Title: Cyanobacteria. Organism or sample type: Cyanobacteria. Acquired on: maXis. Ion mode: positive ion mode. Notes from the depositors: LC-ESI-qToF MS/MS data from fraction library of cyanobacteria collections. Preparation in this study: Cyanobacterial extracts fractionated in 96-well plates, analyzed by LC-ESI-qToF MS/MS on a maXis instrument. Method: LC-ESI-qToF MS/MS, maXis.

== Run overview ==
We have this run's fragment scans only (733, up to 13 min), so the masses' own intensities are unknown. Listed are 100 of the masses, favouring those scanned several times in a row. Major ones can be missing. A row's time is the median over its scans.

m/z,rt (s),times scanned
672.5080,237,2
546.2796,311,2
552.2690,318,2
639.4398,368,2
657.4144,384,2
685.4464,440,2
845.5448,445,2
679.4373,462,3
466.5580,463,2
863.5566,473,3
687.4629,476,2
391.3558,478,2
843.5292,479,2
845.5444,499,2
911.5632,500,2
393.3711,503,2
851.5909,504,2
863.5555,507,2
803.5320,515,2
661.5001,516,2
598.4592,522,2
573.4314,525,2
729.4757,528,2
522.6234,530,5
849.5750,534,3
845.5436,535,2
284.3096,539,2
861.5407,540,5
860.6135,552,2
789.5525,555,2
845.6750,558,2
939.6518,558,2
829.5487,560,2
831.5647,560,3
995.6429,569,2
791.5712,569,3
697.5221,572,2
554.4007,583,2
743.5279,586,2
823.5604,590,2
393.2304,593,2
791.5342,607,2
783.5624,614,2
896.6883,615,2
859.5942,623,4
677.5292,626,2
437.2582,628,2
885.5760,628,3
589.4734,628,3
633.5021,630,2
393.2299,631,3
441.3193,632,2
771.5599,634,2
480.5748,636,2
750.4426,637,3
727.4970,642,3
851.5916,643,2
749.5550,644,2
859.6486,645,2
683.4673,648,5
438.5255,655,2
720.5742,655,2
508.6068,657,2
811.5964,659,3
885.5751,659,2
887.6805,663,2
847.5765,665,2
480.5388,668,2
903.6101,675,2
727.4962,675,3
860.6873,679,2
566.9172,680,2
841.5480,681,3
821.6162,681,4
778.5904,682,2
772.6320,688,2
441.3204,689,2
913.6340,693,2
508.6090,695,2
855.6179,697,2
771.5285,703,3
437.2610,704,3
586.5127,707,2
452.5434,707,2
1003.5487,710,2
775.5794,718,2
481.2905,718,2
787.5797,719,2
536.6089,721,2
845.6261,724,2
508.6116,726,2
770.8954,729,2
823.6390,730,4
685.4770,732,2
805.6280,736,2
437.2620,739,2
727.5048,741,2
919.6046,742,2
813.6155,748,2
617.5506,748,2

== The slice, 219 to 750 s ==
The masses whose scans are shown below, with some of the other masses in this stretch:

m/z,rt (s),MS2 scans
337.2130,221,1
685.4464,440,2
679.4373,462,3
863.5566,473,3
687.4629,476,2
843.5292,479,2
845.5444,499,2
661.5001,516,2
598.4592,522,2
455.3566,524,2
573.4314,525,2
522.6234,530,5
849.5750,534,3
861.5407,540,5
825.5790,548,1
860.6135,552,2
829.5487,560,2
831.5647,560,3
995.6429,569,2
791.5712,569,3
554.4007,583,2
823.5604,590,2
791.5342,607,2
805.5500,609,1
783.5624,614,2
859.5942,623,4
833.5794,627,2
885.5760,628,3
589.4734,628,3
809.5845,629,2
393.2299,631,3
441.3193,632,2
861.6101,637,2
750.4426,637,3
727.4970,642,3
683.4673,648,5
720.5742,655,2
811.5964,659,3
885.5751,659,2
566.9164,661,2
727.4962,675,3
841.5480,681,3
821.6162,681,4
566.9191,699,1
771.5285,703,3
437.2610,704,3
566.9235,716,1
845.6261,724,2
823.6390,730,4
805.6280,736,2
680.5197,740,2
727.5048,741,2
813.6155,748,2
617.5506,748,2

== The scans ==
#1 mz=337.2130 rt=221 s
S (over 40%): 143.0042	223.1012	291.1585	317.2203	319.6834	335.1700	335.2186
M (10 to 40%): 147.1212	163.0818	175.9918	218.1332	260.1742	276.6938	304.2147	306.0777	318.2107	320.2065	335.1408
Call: Tentative composition C21H30NaO2+. This ion alone may not settle the call.

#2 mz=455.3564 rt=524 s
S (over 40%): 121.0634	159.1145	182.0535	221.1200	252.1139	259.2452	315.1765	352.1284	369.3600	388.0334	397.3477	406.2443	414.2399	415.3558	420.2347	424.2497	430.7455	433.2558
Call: Tentative composition C30H47O3+. A better scan would help confirm this.

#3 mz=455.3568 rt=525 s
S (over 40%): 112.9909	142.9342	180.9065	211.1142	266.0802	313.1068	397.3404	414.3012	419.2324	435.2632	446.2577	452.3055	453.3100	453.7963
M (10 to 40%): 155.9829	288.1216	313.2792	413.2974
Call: Tentative composition C30H47O3+. A better scan would help confirm this.

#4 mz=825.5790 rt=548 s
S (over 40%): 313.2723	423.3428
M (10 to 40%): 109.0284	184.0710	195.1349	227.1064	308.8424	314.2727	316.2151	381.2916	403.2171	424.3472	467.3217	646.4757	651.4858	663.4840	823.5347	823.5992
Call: Tentative composition C45H82N2O9P+.
Annotated peaks: 313.2723 C19H37O3+; 195.1349 C7H19N2O4+; 184.0710 C5H15NO4P+; 109.0284 C6H5O2+

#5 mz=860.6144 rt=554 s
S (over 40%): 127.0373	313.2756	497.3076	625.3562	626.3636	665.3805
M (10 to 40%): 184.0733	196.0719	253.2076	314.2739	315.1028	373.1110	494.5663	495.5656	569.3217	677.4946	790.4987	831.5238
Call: Tentative composition C50H87NO8P+. Confidence 0.58.
Annotated peaks: 569.3217 C30H50O8P+; 494.5663 C34H72N+; 313.2756 C19H37O3+; 196.0719 C6H15NO4P+; 184.0733 C5H15NO4P+; 127.0373 C6H7O3+

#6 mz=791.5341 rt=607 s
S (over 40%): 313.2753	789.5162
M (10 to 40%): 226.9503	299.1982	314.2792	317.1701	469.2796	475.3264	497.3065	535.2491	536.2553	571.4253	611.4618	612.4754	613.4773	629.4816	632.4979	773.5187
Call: Tentative composition C45H75O11+. Confidence 0.58.
Annotated peaks: 773.5187 C45H73O10+ loss of H2O; 629.4816 C39H65O6+ loss of C6H10O5; 613.4773 C39H65O5+ loss of C6H10O6; 611.4618 C39H63O5+ loss of C6H12O6; 571.4253 C32H59O8+; 535.2491 C28H39O10+; 497.3065 C27H45O8+; 475.3264 C25H47O8+; 469.2796 C25H41O8+; 313.2753 C19H37O3+; 299.1982 C20H27O2+

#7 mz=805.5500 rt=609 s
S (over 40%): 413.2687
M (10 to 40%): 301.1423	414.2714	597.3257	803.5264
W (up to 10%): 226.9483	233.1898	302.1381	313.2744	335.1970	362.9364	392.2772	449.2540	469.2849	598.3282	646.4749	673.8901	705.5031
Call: Tentative composition C48H76NaO8+. What was isolated is the M+2 isotope of that ion. Confidence 0.51.

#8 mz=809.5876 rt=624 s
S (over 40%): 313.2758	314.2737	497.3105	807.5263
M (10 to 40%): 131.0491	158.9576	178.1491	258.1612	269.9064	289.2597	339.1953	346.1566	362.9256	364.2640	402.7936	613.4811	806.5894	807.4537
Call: Tentative composition C50H81O8+. This ion alone may not settle the call.

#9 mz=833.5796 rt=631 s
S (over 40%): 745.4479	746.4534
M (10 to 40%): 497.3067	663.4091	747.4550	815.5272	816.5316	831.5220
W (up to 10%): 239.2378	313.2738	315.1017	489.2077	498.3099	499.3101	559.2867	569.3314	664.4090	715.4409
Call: Tentative composition C50H80NaO8+. What was isolated is the M+2 isotope of that ion.

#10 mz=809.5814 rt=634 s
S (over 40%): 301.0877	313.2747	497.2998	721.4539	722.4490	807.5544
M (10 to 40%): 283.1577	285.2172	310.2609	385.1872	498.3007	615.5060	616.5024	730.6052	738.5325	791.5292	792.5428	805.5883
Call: Tentative composition C45H82N2O8P+. Confidence 0.58.
Annotated peaks: 285.2172 C15H29N2O3+

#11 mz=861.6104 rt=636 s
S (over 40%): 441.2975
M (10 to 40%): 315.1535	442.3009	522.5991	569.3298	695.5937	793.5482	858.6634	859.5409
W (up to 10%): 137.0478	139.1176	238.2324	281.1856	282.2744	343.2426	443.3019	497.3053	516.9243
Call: Tentative composition C52H84NaO8+. What was isolated is the M+2 isotope of that ion. Confidence 0.84.

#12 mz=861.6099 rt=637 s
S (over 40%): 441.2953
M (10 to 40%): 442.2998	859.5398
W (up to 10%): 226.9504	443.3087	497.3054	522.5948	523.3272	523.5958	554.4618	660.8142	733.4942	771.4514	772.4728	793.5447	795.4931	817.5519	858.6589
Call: Tentative composition C52H84NaO8+. What was isolated is the M+2 isotope of that ion. Confidence 0.83.

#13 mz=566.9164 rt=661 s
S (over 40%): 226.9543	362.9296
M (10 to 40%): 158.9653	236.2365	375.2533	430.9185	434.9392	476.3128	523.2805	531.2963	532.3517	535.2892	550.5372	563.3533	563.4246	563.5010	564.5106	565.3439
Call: Likely inorganic or metal-containing ion. A better scan would help confirm this. Confidence 0.51.

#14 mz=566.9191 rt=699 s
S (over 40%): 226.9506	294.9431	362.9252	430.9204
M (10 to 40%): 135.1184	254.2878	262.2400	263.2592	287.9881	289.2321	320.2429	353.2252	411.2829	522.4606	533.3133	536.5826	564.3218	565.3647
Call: Likely inorganic or metal-containing ion. A better scan would help confirm this. Confidence 0.72.

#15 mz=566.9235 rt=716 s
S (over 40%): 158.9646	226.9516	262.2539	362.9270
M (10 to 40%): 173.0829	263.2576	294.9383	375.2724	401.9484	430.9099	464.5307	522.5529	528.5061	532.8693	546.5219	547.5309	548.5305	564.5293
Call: Likely inorganic or metal-containing ion. A better scan would help confirm this. Confidence 0.74.

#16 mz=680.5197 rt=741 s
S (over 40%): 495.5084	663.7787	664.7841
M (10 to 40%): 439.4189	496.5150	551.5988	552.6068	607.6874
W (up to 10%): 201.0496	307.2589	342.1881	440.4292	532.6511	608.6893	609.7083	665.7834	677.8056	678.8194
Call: Likely inorganic or metal-containing ion. Confidence 0.80.

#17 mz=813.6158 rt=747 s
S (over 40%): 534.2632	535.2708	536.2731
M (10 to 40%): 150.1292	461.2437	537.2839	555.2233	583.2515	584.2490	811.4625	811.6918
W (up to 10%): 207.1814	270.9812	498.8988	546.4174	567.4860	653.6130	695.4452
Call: Tentative composition C45H86N2O8P+. This ion alone may not settle the call. Much of the strong signal is not assigned to this ion.

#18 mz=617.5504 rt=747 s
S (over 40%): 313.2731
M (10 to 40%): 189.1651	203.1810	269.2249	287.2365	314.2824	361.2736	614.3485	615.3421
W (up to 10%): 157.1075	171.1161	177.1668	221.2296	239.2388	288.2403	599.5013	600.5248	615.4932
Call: Tentative composition C40H73O4+. Confidence 0.75.
Annotated peaks: 361.2736 C23H37O3+; 313.2731 C19H37O3+; 287.2365 C20H31O+; 269.2249 C20H29+; 239.2388 C16H31O+; 203.1810 C15H23+; 189.1651 C14H21+; 171.1161 C13H15+

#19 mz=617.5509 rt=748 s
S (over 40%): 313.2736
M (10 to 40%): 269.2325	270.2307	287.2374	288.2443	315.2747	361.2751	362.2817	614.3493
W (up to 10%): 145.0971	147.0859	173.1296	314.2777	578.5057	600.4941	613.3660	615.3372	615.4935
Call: Tentative composition C40H73O4+.
Annotated peaks: 361.2751 C23H37O3+; 313.2736 C19H37O3+; 287.2374 C20H31O+

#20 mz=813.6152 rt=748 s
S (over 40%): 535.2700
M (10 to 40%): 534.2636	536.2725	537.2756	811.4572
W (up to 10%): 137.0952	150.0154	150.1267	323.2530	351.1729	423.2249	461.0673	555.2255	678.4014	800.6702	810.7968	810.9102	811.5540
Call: Tentative composition C45H86N2O8P+. This ion alone may not settle the call. Much of the strong signal is not assigned to this ion.

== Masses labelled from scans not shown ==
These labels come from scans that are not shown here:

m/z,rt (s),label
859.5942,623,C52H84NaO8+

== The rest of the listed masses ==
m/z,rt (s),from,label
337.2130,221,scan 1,tentatively C21H30NaO2+
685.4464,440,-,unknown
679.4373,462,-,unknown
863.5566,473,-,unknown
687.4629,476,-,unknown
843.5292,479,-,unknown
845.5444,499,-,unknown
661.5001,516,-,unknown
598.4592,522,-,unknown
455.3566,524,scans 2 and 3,tentatively C30H47O3+
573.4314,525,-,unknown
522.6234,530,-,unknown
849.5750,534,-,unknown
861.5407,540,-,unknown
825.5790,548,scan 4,tentatively C45H82N2O9P+
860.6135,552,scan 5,tentatively C50H87NO8P+
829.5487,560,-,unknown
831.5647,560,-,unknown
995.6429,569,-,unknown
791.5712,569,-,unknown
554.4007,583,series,"likely an ethoxylated polymer, in a series 44.026 Da apart in neutral mass"
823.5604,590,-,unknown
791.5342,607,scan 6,tentatively C45H75O11+
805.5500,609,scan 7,perhaps an isotope peak of C48H76NaO8+
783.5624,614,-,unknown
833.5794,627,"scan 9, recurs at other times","perhaps an isotope peak of C50H80NaO8+ (perhaps background, or a peak's tail)"
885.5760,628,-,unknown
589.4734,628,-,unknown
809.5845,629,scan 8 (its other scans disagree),tentatively C50H81O8+
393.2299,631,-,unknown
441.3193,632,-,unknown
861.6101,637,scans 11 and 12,perhaps an isotope peak of C52H84NaO8+
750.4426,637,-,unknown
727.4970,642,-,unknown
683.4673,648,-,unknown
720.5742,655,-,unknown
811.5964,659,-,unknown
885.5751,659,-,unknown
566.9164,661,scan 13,probably an inorganic or metal-containing ion
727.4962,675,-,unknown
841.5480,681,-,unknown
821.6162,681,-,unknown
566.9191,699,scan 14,probably an inorganic or metal-containing ion
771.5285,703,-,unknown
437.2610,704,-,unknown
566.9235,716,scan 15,probably an inorganic or metal-containing ion
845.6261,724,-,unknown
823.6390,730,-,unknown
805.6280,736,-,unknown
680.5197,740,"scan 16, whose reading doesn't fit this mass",unknown
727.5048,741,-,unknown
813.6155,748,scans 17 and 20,tentatively C45H86N2O8P+ (the spectrum may be mixed)
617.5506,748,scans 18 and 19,tentatively C40H73O4+